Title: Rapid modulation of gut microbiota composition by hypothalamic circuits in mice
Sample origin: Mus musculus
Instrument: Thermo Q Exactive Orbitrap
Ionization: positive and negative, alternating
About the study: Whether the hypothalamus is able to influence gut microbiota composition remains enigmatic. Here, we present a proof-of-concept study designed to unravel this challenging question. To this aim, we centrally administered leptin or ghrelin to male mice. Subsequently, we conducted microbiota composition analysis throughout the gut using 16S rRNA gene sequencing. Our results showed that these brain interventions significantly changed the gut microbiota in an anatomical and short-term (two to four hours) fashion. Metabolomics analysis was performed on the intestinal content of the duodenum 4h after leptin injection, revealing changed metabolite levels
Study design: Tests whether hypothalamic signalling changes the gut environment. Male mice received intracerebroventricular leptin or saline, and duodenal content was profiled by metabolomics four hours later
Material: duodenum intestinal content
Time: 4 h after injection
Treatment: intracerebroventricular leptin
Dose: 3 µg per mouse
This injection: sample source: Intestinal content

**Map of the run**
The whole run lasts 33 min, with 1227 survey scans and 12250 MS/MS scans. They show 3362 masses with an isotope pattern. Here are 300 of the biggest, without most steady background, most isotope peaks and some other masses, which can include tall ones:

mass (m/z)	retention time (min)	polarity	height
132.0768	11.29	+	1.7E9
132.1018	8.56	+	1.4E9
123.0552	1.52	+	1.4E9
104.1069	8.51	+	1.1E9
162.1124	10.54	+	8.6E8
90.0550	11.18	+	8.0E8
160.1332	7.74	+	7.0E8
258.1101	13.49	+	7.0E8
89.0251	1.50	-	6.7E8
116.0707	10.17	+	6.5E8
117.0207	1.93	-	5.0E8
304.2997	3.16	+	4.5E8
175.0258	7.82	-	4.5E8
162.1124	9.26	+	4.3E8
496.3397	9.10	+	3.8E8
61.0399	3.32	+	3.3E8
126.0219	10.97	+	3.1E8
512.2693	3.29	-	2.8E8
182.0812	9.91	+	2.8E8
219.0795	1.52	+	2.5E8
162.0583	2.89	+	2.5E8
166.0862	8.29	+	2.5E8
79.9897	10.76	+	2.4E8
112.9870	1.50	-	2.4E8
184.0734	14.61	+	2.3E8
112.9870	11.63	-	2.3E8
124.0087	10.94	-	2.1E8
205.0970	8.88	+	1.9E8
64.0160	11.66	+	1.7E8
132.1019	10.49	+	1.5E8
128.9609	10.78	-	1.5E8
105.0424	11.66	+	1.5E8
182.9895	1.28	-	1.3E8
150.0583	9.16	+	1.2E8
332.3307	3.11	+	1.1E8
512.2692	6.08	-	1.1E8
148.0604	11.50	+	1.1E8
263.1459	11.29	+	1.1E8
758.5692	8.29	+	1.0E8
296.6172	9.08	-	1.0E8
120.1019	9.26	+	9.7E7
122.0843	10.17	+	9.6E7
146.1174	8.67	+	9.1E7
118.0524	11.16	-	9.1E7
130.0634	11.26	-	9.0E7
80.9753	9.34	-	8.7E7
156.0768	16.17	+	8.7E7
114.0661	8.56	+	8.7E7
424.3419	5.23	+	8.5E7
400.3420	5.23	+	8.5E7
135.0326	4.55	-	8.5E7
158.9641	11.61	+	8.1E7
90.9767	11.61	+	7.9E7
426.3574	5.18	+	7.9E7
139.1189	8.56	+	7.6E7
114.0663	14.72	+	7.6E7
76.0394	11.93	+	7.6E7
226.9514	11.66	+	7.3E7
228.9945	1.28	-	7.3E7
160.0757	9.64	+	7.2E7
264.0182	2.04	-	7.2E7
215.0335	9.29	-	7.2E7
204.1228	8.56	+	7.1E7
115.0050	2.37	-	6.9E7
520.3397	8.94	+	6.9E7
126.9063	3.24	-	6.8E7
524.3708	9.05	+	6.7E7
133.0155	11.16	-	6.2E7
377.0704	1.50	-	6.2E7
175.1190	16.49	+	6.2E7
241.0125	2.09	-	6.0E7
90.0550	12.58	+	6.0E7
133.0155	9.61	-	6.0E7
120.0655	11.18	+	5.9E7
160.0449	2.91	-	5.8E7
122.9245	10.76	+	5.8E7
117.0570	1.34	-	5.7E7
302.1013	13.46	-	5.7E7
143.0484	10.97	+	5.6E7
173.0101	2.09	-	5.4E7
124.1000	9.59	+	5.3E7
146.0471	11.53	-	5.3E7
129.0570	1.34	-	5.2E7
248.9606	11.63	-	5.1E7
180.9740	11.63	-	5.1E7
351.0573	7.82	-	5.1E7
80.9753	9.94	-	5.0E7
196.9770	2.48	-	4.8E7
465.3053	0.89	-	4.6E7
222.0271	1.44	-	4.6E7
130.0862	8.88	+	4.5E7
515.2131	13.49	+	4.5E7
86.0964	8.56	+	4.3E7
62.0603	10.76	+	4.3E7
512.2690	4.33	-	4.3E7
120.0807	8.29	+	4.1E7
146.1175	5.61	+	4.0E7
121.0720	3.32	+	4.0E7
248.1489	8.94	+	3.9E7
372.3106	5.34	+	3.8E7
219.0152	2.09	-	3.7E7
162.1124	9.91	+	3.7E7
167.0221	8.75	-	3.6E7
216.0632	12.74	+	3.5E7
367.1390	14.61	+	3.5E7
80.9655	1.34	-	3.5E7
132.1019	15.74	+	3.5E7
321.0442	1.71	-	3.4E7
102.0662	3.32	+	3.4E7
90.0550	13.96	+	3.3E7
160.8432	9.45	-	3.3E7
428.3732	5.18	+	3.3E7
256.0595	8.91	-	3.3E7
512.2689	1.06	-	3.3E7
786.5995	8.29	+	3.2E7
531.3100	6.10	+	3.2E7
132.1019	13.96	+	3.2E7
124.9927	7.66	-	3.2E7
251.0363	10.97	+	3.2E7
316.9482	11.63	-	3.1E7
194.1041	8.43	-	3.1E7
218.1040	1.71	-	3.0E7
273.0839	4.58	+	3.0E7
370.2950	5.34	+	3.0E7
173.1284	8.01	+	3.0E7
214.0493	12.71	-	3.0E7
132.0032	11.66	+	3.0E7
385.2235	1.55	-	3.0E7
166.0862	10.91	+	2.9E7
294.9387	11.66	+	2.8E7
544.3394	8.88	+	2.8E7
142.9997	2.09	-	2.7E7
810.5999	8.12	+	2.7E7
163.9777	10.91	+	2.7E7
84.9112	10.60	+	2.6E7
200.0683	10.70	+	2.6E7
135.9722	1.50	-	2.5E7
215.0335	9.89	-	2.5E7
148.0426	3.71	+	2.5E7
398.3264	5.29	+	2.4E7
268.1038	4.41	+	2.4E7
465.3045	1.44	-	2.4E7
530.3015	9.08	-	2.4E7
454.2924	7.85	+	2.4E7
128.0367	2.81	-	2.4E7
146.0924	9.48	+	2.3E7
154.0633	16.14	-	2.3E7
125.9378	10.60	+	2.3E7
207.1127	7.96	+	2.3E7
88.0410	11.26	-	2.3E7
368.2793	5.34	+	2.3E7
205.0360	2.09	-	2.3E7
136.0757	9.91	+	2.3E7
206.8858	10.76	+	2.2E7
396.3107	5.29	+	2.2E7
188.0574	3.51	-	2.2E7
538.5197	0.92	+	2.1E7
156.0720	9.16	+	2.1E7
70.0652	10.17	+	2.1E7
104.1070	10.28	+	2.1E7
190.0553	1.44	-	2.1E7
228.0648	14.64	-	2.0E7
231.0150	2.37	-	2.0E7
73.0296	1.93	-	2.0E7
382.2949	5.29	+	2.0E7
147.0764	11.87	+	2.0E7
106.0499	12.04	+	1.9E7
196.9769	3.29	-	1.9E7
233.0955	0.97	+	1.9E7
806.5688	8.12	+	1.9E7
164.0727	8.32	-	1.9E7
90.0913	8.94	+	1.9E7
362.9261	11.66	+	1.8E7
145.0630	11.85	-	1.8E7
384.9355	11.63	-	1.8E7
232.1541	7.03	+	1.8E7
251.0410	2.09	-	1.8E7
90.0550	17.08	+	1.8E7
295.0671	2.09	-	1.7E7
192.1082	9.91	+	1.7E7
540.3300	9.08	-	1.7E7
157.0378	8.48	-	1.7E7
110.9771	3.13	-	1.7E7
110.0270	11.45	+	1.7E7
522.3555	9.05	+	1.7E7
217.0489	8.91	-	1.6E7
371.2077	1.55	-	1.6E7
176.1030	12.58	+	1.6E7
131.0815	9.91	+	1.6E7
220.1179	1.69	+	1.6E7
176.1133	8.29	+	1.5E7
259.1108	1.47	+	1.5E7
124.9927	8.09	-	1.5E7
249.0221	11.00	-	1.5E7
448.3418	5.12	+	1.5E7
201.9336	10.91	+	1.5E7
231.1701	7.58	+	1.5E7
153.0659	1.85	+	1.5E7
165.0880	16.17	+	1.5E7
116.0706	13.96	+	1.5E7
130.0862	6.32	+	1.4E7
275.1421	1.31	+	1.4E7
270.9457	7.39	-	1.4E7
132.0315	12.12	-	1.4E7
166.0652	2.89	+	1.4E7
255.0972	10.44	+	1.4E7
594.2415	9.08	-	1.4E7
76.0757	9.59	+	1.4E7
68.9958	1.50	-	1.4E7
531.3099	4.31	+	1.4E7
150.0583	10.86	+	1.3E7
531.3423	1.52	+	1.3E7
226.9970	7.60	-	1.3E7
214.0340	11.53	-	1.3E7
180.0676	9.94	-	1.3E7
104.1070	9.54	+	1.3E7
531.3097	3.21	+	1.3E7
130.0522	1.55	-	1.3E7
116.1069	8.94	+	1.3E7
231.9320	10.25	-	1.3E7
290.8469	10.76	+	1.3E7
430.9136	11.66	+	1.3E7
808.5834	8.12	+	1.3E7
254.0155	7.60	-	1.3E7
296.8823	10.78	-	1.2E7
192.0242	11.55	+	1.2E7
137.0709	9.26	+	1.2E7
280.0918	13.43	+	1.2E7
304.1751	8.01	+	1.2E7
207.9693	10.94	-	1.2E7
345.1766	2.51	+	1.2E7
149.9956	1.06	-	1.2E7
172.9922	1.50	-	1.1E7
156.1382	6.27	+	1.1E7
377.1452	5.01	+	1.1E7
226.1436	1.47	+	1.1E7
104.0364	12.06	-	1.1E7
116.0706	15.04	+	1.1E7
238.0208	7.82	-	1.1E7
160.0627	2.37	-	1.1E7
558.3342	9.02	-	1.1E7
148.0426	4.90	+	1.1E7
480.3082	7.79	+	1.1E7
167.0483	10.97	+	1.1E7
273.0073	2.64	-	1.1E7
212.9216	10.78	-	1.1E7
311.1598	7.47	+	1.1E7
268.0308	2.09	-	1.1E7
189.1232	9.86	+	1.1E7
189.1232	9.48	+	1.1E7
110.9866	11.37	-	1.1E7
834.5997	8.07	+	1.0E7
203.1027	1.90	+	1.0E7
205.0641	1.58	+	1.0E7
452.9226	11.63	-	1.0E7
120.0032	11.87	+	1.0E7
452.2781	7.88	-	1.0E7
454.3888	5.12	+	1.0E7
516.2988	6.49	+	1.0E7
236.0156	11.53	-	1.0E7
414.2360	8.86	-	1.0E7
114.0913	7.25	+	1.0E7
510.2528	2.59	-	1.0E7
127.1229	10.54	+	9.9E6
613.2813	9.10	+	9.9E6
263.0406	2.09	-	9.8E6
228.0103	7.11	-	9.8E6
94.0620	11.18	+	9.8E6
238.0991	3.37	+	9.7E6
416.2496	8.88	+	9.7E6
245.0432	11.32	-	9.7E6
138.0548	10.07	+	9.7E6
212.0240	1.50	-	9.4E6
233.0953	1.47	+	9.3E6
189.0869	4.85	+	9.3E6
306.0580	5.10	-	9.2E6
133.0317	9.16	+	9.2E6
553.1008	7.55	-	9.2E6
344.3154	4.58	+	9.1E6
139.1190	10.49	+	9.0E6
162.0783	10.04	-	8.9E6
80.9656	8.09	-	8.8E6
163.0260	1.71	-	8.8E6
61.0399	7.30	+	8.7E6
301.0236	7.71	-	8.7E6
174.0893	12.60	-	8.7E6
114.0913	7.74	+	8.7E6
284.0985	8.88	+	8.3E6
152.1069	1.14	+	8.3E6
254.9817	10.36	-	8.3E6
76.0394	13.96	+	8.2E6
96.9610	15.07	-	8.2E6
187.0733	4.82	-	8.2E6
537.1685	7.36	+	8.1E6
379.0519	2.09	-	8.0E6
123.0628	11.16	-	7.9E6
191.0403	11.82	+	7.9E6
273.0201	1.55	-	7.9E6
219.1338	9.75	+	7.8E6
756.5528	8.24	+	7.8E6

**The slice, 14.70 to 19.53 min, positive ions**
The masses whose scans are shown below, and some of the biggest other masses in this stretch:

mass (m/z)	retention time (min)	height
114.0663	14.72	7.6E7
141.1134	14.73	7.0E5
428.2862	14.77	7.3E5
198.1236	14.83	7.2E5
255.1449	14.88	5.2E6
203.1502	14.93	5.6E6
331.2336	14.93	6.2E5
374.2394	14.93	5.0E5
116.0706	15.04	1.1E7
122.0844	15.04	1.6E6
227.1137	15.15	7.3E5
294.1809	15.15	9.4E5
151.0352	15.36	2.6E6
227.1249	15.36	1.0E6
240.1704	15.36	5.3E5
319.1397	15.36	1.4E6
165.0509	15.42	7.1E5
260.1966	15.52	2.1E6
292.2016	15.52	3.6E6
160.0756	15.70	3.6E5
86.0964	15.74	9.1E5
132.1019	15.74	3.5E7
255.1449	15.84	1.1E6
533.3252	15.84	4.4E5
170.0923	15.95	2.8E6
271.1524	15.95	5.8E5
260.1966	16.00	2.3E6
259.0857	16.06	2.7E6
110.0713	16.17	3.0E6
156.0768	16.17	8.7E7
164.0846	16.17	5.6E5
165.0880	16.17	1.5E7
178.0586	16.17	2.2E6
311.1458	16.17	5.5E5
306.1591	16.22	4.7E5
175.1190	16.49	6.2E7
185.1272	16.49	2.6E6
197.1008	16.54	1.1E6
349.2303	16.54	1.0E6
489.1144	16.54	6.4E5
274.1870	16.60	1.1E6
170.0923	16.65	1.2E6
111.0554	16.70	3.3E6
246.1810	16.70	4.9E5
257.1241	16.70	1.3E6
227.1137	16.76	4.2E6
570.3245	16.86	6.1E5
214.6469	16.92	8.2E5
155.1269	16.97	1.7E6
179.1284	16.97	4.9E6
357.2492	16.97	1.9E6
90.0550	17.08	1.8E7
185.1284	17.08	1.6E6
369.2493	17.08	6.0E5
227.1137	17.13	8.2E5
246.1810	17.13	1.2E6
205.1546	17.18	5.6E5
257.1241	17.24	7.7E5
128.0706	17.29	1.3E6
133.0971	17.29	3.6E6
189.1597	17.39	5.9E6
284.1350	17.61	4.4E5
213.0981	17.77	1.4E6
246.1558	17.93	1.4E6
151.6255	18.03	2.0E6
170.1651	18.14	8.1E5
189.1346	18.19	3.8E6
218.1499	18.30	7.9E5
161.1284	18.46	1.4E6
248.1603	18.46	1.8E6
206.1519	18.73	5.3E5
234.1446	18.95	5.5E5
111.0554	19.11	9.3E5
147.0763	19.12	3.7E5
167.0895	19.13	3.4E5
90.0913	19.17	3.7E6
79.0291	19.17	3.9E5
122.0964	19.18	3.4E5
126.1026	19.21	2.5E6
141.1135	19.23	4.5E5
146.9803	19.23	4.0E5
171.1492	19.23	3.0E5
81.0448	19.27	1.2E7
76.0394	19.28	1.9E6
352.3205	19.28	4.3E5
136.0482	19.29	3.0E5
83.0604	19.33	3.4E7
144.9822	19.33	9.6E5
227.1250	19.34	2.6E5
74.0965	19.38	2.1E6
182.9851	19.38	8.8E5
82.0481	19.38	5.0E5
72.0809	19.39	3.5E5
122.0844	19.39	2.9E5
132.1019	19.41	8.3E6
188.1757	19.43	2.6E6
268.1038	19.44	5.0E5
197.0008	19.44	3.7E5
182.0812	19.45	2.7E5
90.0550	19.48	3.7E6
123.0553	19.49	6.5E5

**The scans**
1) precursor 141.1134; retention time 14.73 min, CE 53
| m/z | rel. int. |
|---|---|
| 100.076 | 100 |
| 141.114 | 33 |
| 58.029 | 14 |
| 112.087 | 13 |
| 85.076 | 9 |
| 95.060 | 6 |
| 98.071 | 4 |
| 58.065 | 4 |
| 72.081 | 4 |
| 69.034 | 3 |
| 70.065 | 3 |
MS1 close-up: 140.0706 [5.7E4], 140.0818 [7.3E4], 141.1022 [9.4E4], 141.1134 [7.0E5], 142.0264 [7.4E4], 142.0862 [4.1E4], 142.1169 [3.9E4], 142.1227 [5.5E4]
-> The ion is C6H13N4+.

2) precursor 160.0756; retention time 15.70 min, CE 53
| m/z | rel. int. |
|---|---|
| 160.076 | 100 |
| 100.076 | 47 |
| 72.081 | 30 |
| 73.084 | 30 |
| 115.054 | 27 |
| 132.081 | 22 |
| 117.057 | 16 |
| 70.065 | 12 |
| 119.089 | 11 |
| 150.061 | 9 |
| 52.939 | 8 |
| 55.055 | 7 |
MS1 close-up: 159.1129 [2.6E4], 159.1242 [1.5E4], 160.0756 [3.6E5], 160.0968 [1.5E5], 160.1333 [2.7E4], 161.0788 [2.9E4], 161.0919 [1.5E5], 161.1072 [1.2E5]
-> The ion is C10H10NO+. Possibly formed in the source.

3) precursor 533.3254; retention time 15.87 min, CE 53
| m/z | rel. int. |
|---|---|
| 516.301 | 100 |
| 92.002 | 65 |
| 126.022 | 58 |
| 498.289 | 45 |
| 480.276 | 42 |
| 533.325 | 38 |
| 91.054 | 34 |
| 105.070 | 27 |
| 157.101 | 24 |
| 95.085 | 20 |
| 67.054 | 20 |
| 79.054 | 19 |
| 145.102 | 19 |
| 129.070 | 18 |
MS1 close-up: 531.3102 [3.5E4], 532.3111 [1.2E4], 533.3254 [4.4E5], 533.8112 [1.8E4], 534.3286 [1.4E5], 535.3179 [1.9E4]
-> [M+NH4]+ of C26H45NO7S; a weak lead is Taurocholic acid, CC(CCC(=O)NCCS(=O)(=O)O)C1CCC2C3C(O)CC4CC(O)CCC4(C)C3CC(O)C12C or something close to it. Confidence 0.53.
Peak formulas, by exact mass: 67.054: C5H7+; 79.054: C6H7+; 91.054: C7H7+; 95.085: C7H11+; 105.070: C8H9+; 126.022: C2H8NO3S+; 129.070: C10H9+; 145.102: C11H13+; 157.101: C12H13+; 498.289: C26H44NO6S+ (loss of H2O + NH3); 516.301: C26H46NO7S+ (loss of NH3); 533.325: precursor

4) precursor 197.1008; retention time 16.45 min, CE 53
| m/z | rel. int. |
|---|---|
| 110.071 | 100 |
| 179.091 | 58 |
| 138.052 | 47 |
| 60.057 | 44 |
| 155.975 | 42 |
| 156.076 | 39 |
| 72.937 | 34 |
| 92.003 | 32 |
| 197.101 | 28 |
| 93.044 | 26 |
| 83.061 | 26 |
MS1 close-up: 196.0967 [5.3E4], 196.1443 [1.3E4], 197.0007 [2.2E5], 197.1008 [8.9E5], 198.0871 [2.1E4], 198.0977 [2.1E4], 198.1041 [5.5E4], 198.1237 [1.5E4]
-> Likely formula C6H14N4O2 ([M+Na]+, ion C6H14N4NaO2+). Confidence 0.98.
Peak formulas, by exact mass: 83.061: C4H7N2+; 93.044: C5H5N2+; 110.071: C5H8N3+; 138.052: C5H9NNaO2+ (loss of CH5N3); 156.076: C6H10N3O2+; 179.091: C6H12N4NaO+ (loss of H2O); 197.101: precursor
Structure candidates for C6H14N4O2 [M+Na]+, most likely first: Arginine, NC(N)=NCCCC(N)C(=O)O: 0.48; none of these: 0.52

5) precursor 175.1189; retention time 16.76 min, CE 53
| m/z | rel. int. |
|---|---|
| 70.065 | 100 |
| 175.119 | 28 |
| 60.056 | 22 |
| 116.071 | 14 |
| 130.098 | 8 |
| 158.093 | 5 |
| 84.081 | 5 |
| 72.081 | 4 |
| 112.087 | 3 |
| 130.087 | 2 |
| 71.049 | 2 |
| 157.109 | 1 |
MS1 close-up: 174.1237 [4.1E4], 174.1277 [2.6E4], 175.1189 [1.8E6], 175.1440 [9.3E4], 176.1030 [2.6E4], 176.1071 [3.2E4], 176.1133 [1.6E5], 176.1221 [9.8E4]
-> This mass peaks at the same time as that of scan 4, and the two masses fit one molecule, C6H14N4O2, as [M+Na]+ there and [M+H]+ here. [M+H]+, C6H14N4O2, N=C(N)NCCCC(N)C(=O)O, Arginine [level 2] Stereochemistry is not determined.
Peak formulas, by exact mass: 70.065: C4H8N+; 71.049: C4H7O+; 72.081: C4H10N+; 112.087: C5H10N3+ (loss of CH5NO2); 116.071: C5H10NO2+ (*CCCC(N)C(=O)O); 130.098: C5H12N3O+ (loss of CH3NO); 158.093: C6H12N3O2+ (loss of NH3); 175.119: precursor

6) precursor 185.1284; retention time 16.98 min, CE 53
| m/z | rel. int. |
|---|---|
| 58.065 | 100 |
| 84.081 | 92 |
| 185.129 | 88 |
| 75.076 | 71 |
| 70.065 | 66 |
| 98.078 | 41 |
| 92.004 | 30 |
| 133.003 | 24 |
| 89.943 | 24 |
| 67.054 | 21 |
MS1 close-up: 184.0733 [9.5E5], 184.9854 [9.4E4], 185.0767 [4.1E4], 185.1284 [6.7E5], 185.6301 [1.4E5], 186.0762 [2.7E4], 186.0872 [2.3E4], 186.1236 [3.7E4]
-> The ion is C9H17N2O2+. Confidence 0.98.
Peak formulas, by exact mass: 58.065: C3H8N+; 67.054: C5H7+; 70.065: C4H8N+; 84.081: C5H10N+; 185.129: precursor

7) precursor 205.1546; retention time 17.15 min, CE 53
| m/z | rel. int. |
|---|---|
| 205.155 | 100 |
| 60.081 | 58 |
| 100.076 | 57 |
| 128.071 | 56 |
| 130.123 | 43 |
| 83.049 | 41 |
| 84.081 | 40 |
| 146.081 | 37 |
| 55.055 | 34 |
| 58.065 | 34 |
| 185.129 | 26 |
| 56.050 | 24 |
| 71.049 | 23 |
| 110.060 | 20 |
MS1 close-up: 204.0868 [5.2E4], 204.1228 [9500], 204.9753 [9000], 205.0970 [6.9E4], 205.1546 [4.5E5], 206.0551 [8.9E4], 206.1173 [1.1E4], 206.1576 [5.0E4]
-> The ion is C9H21N2O3+. Confidence 1.00.
Peak formulas, by exact mass: 55.055: C4H7+; 56.050: C3H6N+; 58.065: C3H8N+; 60.081: C3H10N+; 71.049: C4H7O+; 83.049: C5H7O+; 84.081: C5H10N+; 100.076: C5H10NO+; 110.060: C6H8NO+; 128.071: C6H10NO2+; 130.123: C7H16NO+ (loss of C2H5NO2); 146.081: C6H12NO3+ (loss of C3H9N); 205.155: precursor

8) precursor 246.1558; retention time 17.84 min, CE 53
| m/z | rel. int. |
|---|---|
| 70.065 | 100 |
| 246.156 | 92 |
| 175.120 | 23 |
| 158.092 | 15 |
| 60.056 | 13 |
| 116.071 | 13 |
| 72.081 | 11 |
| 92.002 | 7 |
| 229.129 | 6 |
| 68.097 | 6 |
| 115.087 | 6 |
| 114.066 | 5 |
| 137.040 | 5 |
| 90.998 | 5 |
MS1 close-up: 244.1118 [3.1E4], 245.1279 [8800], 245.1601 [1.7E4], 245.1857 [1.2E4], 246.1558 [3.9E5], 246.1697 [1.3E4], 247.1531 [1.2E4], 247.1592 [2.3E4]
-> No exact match. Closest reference: Valylarginine, CC(C)C(N)C(=O)NC(CCCN=C(N)N)C(=O)O ([M+H]+ 274.1874), shifted by -28.0313 (-C2H4). Formula C9H19N5O3, [M+H]+. Treat the relationship as a lead only.
Peak formulas, by exact mass: 70.065: C4H8N+; 72.081: C4H10N+; 114.066: C4H8N3O+; 115.087: C5H11N2O+; 116.071: C5H10NO2+; 158.092: C6H12N3O2+ (loss of C3H8N2O); 175.120: C6H15N4O2+ (loss of C3H5NO); 229.129: C9H17N4O3+ (loss of NH3); 246.156: precursor

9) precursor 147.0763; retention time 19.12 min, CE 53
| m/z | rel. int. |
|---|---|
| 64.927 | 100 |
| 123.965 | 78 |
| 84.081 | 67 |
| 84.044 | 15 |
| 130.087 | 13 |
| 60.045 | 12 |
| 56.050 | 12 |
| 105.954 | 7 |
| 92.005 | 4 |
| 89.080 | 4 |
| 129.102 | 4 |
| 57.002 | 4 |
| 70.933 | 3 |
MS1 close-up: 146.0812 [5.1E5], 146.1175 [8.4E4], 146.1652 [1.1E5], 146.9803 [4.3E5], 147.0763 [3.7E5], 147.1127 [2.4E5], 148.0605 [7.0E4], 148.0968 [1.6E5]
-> The ion is C5H11N2O3+. Much of the strong signal is not assigned to this ion. The spectrum may be mixed.

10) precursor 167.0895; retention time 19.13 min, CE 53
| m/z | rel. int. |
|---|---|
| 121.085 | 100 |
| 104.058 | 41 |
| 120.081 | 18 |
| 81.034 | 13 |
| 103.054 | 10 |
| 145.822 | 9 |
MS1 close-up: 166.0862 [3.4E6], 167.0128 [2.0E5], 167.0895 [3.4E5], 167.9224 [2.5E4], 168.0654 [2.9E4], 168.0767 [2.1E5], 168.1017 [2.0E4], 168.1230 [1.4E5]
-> The ion is C9H12NO2+. The selected precursor is its M+1 isotope peak.

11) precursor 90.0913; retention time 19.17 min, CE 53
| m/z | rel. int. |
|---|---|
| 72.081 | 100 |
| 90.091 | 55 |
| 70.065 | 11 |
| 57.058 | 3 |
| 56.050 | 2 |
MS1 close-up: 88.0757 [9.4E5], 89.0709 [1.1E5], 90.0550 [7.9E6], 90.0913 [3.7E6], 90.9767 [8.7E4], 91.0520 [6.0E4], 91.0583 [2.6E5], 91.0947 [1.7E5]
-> Likely Dimethylethanolamine, CN(C)CCO (C4H11NO, [M+H]+). Confidence 0.77. The spectrum may be mixed.
Peak formulas, by exact mass: 72.081: C4H10N+ (loss of H2O); 90.091: precursor
Structure candidates for C4H11NO [M+H]+, most likely first: Dimethylethanolamine, CN(C)CCO: 0.77; none of these: 0.23

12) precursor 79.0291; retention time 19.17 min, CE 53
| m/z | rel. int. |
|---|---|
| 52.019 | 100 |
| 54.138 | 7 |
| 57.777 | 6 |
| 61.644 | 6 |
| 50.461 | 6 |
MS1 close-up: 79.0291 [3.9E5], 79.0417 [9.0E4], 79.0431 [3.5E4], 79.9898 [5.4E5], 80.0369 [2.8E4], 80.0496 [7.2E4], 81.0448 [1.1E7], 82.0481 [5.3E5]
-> Likely formula C4H2N2 ([M+H]+, ion C4H3N2+). A better scan would help confirm this. Confidence 0.87.
Peak formulas, by exact mass: 52.019: C3H2N+ (loss of HCN)
Structure candidates for C4H2N2 [M+H]+, most likely first: fumaronitrile, N#CC=CC#N: 0.33; none of these: 0.67

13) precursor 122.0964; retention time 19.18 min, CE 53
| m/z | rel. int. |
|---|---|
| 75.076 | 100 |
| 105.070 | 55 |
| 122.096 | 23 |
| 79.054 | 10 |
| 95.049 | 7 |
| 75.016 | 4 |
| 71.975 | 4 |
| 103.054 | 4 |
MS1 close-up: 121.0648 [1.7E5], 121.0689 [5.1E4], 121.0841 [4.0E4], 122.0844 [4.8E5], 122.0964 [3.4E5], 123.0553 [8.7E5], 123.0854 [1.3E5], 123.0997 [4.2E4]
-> The ion is C8H12N+. The spectrum may be mixed.

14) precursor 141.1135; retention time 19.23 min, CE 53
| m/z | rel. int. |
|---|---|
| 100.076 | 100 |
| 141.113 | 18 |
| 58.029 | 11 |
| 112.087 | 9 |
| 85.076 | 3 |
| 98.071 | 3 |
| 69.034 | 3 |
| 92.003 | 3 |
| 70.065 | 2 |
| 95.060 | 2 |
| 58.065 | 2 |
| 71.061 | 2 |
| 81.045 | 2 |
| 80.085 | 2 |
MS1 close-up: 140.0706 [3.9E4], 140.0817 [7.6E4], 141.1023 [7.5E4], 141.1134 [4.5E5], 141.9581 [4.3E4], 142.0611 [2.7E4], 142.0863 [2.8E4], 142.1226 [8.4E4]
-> The ion is C6H13N4+.

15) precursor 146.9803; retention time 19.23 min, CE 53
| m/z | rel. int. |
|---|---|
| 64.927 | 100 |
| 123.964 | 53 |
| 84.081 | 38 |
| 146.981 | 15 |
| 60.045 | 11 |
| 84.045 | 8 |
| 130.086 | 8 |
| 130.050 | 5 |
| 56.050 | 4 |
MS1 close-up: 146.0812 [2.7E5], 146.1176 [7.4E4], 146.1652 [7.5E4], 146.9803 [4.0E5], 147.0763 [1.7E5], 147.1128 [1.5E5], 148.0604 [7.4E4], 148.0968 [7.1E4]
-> Reads as inorganic or metal-containing ion. Confidence 0.80.

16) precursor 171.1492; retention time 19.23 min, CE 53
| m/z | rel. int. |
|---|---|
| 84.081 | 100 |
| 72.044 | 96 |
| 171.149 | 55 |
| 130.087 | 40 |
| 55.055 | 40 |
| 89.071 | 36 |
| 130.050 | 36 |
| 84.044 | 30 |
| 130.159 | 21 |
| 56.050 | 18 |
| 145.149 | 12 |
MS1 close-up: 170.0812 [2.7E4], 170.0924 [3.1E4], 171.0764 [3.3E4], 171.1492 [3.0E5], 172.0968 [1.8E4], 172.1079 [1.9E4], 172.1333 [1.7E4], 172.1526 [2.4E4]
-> Likely formula C9H18N2O ([M+H]+, ion C9H19N2O+). Confidence 0.71.
Peak formulas, by exact mass: 55.055: C4H7+; 56.050: C3H6N+; 72.044: C3H6NO+ (loss of C6H13N); 84.044: C4H6NO+ (loss of C5H13N); 84.081: C5H10N+ (loss of C4H9NO); 89.071: C3H9N2O+ (loss of C6H10); 171.149: precursor
Structure candidates for C9H18N2O [M+H]+, most likely first: 3-Cyclohexyl-1,1-dimethylurea, CN(C)C(=O)NC1CCCCC1: 0.17; none of these: 0.83

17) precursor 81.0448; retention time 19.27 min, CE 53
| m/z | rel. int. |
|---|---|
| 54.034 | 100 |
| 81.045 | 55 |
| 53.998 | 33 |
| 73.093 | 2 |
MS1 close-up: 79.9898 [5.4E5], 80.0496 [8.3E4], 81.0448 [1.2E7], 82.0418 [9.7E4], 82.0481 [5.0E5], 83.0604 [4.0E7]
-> Likely formula C4H4N2 ([M+H]+, ion C4H5N2+). Confidence 0.77.
Peak formulas, by exact mass: 54.034: C3H4N+ (loss of HCN); 81.045: precursor
Structure candidates for C4H4N2 [M+H]+, most likely first: Pyrimidine, c1cncnc1: 0.37; Pyrazine, c1cnccn1: 0.11; Pyridazine, c1ccnnc1: 0.05; none of these: 0.47

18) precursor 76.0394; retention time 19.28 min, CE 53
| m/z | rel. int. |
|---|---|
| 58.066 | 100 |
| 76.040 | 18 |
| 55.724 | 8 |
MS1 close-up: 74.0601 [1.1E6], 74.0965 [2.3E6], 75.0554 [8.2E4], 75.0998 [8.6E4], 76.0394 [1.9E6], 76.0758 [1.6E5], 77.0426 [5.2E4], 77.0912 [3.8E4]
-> The ion is C2H6NO2+. A better scan would help confirm this. Much of the strong signal is not assigned to this ion.

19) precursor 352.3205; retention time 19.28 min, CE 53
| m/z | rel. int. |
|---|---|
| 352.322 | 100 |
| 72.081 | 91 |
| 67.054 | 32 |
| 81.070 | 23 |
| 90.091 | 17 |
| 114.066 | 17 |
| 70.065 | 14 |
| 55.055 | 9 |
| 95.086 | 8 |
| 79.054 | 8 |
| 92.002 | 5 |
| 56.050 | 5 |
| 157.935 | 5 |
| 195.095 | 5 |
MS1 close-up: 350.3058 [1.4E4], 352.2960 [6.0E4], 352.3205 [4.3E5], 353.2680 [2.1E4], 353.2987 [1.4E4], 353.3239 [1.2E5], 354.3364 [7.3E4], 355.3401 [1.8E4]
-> [M+H]+ of C22H41NO2; a weak lead is 2-(dimethylamino)ethyl (9Z,12Z)-octadeca-9,12-dienoate, CCCCCC=CCC=CCCCCCCCC(=O)OCCN(C)C or something close to it. Confidence 0.56.
Peak formulas, by exact mass: 55.055: C4H7+; 56.050: C3H6N+; 67.054: C5H7+; 70.065: C4H8N+; 72.081: C4H10N+; 79.054: C6H7+; 81.070: C6H9+; 90.091: C4H12NO+; 95.086: C7H11+; 352.322: precursor

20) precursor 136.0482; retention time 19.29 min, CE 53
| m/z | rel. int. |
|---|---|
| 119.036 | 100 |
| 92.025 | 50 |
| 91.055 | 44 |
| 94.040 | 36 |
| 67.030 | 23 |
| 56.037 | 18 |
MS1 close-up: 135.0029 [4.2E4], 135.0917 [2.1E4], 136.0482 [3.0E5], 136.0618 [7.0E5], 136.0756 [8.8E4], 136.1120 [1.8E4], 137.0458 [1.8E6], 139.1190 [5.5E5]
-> The ion is C4H7N3NaO+. Another ion of the same compound would help confirm this. The spectrum may be mixed.

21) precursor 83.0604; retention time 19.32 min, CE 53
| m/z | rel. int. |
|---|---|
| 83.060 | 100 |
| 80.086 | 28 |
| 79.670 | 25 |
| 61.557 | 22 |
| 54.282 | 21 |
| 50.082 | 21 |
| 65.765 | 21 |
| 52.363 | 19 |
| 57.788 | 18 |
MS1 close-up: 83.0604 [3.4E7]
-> The ion is C4H7N2+. A better scan would help confirm this. Much of the strong signal is not assigned to this ion.

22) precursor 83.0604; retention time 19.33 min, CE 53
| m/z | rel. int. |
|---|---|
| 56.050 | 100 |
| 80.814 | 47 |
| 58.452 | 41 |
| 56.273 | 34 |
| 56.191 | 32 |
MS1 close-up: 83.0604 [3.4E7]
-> The ion is C4H7N2+. A better scan would help confirm this. Much of the strong signal is not assigned to this ion.

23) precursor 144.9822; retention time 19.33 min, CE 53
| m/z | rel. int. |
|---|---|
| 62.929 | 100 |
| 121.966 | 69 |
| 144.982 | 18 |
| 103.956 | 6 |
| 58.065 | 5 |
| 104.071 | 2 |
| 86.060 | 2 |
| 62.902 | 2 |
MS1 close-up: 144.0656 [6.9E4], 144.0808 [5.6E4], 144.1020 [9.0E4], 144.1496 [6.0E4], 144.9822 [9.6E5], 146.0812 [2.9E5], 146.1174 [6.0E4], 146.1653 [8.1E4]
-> Reads as inorganic or metal-containing ion. Confidence 0.80.

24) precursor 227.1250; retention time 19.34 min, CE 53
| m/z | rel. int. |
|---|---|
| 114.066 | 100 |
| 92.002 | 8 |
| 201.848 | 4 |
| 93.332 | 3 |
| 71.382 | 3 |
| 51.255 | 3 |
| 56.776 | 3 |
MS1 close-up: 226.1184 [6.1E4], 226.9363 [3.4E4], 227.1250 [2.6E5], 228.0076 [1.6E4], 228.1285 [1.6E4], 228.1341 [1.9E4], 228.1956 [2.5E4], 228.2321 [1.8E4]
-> The ion is C8H15N6O2+. A better scan would help confirm this. Confidence 0.97.
Peak formulas, by exact mass: 114.066: C4H8N3O+

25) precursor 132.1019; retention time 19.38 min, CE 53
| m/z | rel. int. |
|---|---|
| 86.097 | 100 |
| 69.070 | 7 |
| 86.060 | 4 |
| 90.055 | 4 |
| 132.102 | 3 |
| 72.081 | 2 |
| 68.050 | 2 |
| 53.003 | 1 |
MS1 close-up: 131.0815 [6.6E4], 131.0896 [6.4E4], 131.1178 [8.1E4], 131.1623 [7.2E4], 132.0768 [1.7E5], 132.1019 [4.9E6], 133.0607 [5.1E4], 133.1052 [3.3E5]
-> [M+H]+ of C6H13NO2; a weak lead is Isoleucine, CCC(C)C(N)C(=O)O or something close to it. Confidence 0.53. Class: Carboxylic acids and derivatives.
Peak formulas, by exact mass: 69.070: C5H9+ (loss of CH5NO2); 86.060: C4H8NO+ (loss of C2H6O); 86.097: C5H12N+ (loss of CH2O2); 132.102: precursor
Structure candidates for C6H13NO2 [M+H]+, most likely first: Isoleucine, CCC(C)C(N)C(=O)O: 0.35; Leucine, CC(C)CC(N)C(=O)O: 0.09; Norleucine, CCCCC(N)C(=O)O: 0.03; none of these: 0.53

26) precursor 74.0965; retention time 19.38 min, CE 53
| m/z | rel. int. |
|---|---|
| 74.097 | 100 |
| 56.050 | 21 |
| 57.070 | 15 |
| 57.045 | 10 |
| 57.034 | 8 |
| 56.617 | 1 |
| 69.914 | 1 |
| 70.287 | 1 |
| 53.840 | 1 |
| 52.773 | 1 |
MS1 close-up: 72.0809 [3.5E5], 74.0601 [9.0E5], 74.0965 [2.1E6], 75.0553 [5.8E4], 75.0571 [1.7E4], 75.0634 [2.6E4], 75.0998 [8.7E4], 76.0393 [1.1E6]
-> The ion is C4H12N+.

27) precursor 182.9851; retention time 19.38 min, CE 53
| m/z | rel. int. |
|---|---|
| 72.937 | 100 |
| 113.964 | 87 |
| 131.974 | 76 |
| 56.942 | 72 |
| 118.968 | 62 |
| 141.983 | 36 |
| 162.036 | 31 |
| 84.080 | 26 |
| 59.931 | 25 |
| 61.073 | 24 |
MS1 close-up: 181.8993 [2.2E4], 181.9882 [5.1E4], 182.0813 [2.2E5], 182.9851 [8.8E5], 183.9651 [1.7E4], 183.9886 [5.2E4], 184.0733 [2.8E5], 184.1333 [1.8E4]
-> Reads as inorganic or metal-containing ion. Confidence 0.80.

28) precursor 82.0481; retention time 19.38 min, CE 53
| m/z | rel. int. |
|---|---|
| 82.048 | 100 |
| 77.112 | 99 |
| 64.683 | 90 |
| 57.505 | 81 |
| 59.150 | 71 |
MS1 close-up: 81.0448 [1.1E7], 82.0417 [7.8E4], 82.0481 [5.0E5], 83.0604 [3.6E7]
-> Tentative composition C4H5N2+. The selected precursor is its M+1 isotope peak.

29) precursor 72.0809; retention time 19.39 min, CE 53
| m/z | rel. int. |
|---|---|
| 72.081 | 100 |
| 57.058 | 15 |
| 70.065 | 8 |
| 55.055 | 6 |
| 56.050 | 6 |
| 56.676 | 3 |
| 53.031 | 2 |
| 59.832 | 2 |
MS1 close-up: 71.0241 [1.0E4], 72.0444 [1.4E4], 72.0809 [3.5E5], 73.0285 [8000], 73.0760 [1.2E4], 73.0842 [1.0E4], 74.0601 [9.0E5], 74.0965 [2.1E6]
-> The ion is C4H10N+. Confidence 1.00.
Peak formulas, by exact mass: 55.055: C4H7+ (loss of NH3); 56.050: C3H6N+ (loss of CH4); 72.081: precursor

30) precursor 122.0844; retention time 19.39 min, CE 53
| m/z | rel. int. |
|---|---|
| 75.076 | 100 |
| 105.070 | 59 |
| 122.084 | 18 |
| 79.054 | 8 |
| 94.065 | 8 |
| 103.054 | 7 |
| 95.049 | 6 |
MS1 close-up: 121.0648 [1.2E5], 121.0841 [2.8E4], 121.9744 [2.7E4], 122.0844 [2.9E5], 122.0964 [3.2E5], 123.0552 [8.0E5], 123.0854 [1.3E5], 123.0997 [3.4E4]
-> Fragments with one fitting formula: 94.065 C6H8N+, 79.054 C6H7+. The spectrum may be mixed.

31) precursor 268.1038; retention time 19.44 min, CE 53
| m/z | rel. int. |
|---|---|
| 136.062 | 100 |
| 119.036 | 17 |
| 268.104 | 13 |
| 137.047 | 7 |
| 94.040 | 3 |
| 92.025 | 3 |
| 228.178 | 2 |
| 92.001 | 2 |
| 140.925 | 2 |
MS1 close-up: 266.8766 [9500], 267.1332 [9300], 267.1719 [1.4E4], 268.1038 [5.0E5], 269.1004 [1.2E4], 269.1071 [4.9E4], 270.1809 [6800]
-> Likely Adenosine, Nc1ncnc2c1ncn2C1OC(CO)C(O)C1O (C10H13N5O4, [M+H]+). Confidence 0.84.
Peak formulas, by exact mass: 119.036: C5H3N4+; 136.062: C5H6N5+ protonated adenine; 137.047: C5H5N4O+; 268.104: precursor
Structure candidates for C10H13N5O4 [M+H]+, most likely first: Adenosine, Nc1ncnc2c1ncn2C1OC(CO)C(O)C1O: 0.84; none of these: 0.16

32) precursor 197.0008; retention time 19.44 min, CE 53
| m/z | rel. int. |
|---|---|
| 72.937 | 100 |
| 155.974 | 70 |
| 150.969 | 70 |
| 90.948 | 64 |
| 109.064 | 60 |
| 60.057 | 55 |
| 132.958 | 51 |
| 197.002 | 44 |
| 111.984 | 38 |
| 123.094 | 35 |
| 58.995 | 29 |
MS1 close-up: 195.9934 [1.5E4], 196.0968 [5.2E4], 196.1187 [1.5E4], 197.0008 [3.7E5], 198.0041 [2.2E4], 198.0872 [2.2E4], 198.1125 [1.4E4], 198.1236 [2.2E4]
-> Reads as inorganic or metal-containing ion. Confidence 0.80.

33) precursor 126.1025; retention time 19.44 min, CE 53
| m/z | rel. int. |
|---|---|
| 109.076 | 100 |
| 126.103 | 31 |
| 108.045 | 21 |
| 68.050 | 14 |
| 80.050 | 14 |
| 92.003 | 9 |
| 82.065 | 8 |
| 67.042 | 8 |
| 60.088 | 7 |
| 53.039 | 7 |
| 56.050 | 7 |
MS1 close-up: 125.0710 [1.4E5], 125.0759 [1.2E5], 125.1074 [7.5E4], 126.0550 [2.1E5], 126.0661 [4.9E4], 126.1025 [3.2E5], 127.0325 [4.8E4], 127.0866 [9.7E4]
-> Likely 1-Methylhistamine, Cn1cnc(CCN)c1 (C6H11N3, [M+H]+). Confidence 0.75. The spectrum may be mixed.
Peak formulas, by exact mass: 53.039: C4H5+ (loss of C2H7N3); 56.050: C3H6N+ (loss of C3H6N2); 68.050: C4H6N+ (loss of C2H6N2); 80.050: C5H6N+ (loss of CH6N2); 82.065: C5H8N+ (loss of CH4N2); 109.076: C6H9N2+ (loss of NH3); 126.103: precursor
Structure candidates for C6H11N3 [M+H]+, most likely first: 1-Methylhistamine, Cn1cnc(CCN)c1: 0.75; 2-(2-methyl-1H-imidazol-5-yl)ethanamine, Cc1ncc(CCN)[nH]1: 0.16; none of these: 0.09

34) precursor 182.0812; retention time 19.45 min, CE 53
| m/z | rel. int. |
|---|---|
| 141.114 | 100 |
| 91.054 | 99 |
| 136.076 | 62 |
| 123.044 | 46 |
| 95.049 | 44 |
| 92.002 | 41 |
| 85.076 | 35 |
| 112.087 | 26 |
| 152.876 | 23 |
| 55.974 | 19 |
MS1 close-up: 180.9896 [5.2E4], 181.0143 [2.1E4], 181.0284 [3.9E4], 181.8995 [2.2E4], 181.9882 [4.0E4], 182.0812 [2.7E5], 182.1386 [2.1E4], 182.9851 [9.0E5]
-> Tentative composition C9H12NO3+. This spectrum alone may not be enough to confirm it. Confidence 0.82.
Peak formulas, by exact mass: 91.054: C7H7+ (loss of C2H5NO3); 95.049: C6H7O+ (loss of C3H5NO2); 123.044: C7H7O2+ (loss of C2H5NO); 136.076: C8H10NO+ (loss of CH2O2)

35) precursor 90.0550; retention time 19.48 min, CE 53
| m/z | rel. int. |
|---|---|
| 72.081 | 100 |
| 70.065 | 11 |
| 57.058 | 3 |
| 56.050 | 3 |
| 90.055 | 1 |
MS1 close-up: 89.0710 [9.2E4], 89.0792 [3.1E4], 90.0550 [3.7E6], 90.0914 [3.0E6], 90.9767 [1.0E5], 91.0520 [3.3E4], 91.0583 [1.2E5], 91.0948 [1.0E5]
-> The ion is C3H8NO2+. Much of the strong signal is not assigned to this ion.

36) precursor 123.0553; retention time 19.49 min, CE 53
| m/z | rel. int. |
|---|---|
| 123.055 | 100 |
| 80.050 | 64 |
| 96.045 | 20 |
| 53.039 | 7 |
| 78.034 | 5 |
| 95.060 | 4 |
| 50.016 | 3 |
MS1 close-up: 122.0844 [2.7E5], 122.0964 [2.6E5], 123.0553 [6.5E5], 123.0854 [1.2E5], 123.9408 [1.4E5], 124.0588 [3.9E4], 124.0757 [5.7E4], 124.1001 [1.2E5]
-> Tentatively Nicotinamide, NC(=O)c1cccnc1 (C6H6N2O, [M+H]+). Confidence 0.63.
Peak formulas, by exact mass: 53.039: C4H5+ (loss of C2H2N2O); 78.034: C5H4N+ (loss of CH3NO); 80.050: C5H6N+ (loss of HNCO); 95.060: C5H7N2+ (loss of CO); 96.045: C5H6NO+ (loss of HCN); 123.055: precursor
Structure candidates for C6H6N2O [M+H]+, most likely first: Nicotinamide, NC(=O)c1cccnc1: 0.63; none of these: 0.37

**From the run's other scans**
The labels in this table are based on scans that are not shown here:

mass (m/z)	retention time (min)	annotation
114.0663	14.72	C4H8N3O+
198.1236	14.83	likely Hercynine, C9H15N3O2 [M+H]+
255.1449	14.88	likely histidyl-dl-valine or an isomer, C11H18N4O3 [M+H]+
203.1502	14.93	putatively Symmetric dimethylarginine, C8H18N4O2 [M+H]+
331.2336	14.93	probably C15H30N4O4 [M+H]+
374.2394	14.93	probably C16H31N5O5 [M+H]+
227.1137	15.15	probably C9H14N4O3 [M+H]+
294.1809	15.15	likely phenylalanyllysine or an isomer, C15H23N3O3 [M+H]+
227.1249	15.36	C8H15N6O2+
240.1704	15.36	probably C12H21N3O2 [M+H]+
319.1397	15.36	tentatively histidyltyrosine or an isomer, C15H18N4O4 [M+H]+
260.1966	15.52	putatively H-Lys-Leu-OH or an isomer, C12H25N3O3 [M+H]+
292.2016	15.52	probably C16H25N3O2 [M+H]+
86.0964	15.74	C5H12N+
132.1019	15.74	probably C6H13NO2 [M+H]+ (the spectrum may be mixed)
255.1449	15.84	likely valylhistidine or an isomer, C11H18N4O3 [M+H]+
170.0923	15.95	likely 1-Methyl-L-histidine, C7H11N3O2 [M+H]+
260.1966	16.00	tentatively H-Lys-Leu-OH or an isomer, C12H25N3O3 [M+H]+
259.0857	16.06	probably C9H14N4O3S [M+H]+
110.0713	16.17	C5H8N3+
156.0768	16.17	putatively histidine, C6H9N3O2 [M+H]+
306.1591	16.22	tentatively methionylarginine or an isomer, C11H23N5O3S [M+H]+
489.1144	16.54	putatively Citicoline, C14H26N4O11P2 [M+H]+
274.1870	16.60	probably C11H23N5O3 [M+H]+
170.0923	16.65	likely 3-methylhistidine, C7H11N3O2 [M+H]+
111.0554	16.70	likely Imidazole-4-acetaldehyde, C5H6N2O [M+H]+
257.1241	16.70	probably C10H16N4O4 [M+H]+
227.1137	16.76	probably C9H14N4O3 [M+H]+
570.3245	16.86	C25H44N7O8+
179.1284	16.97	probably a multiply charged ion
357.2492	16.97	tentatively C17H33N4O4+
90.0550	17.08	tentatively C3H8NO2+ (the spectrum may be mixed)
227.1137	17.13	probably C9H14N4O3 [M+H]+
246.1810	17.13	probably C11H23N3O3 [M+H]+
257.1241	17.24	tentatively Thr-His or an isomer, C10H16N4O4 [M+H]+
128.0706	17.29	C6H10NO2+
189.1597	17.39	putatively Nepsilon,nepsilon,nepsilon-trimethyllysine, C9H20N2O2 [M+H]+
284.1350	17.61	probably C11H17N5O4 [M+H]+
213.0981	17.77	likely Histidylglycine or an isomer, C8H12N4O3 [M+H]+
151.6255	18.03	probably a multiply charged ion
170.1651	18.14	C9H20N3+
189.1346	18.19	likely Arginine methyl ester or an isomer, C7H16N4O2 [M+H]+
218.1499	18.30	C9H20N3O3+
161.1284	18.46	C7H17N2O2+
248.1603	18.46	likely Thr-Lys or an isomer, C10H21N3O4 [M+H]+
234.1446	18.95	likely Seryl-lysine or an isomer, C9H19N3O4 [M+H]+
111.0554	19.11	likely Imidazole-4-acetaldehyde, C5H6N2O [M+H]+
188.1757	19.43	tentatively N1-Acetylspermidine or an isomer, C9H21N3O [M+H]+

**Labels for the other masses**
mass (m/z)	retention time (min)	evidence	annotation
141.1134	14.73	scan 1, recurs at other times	probably C6H13N4+ (perhaps background, or a peak's tail)
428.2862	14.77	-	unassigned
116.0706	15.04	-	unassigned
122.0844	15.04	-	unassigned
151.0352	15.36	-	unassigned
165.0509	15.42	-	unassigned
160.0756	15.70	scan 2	probably C10H10NO+
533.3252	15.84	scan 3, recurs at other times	tentatively Taurocholic acid or an isomer, C26H45NO7S [M+NH4]+ (perhaps background, or a peak's tail)
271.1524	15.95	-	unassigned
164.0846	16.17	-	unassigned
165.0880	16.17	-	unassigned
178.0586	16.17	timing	probably [M+Na]+ of the molecule that gives 156.0768 (putatively histidine)
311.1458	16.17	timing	probably [2M+H]+ of the molecule that gives 156.0768 (putatively histidine)
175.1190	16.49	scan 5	putatively Arginine, C6H14N4O2 [M+H]+
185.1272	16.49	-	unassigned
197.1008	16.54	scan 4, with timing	probably [M+Na]+ of the molecule that gives 175.1190 (putatively Arginine)
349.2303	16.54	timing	probably [2M+H]+ of the molecule that gives 175.1190 (putatively Arginine)
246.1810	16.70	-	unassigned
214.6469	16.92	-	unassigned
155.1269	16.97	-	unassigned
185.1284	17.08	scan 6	C9H17N2O2+
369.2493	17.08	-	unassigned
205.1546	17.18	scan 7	C9H21N2O3+
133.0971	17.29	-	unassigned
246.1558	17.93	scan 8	probably C9H19N5O3 [M+H]+
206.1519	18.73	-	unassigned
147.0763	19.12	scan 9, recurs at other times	probably C5H11N2O3+ (the spectrum may be mixed) (perhaps background, or a peak's tail)
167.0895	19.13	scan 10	perhaps an isotope peak of C9H12NO2+
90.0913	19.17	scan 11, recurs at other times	likely Dimethylethanolamine, C4H11NO [M+H]+ (the spectrum may be mixed) (perhaps background, or a peak's tail)
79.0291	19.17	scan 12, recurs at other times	probably C4H2N2 [M+H]+ (perhaps background, or a peak's tail)
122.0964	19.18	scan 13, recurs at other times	probably C8H12N+ (the spectrum may be mixed) (perhaps background, or a peak's tail)
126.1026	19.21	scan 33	likely 1-Methylhistamine, C6H11N3 [M+H]+ (the spectrum may be mixed)
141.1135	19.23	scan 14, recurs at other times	probably C6H13N4+ (perhaps background, or a peak's tail)
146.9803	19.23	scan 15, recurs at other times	probably an inorganic or metal-containing ion (perhaps background, or a peak's tail)
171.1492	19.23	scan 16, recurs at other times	probably C9H18N2O [M+H]+ (perhaps background, or a peak's tail)
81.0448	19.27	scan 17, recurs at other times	probably C4H4N2 [M+H]+ (perhaps background, or a peak's tail)
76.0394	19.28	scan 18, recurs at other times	probably C2H6NO2+ (the spectrum may be mixed) (perhaps background, or a peak's tail)
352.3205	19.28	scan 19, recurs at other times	tentatively 2-(dimethylamino)ethyl (9Z,12Z)-octadeca-9,12-dienoate or an isomer, C22H41NO2 [M+H]+ (perhaps background, or a peak's tail)
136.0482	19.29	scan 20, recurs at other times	probably C4H7N3NaO+ (the spectrum may be mixed) (perhaps background, or a peak's tail)
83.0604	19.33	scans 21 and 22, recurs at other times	probably C4H7N2+ (the spectrum may be mixed) (perhaps background, or a peak's tail)
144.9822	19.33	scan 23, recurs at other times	probably an inorganic or metal-containing ion (perhaps background, or a peak's tail)
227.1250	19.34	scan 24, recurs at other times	probably C8H15N6O2+ (perhaps background, or a peak's tail)
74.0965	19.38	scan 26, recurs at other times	probably C4H12N+ (perhaps background, or a peak's tail)
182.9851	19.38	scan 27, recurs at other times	probably an inorganic or metal-containing ion (perhaps background, or a peak's tail)
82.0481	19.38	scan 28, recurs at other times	perhaps an isotope peak of C4H5N2+ (perhaps background, or a peak's tail)
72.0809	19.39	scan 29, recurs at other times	C4H10N+ (perhaps background, or a peak's tail)
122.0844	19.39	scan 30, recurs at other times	unassigned (perhaps background, or a peak's tail)
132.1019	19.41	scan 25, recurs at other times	tentatively Isoleucine or an isomer, C6H13NO2 [M+H]+ (perhaps background, or a peak's tail)
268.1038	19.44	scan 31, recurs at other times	likely Adenosine, C10H13N5O4 [M+H]+ (perhaps background, or a peak's tail)
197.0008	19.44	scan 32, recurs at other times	probably an inorganic or metal-containing ion (perhaps background, or a peak's tail)
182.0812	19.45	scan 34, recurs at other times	tentatively C9H12NO3+ (perhaps background, or a peak's tail)
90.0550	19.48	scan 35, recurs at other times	probably C3H8NO2+ (the spectrum may be mixed) (perhaps background, or a peak's tail)
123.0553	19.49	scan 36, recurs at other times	tentatively Nicotinamide, C6H6N2O [M+H]+ (perhaps background, or a peak's tail)

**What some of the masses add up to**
- At 16.17 min, 3 masses probably come from one molecule, putatively histidine (C6H9N3O2): 156.0768 [M+H]+, 178.0586 [M+Na]+ and 311.1458 [2M+H]+.
- At 16.49 min, 3 masses probably come from one molecule, putatively Arginine (C6H14N4O2): 175.1190 [M+H]+, 197.1008 [M+Na]+ and 349.2303 [2M+H]+.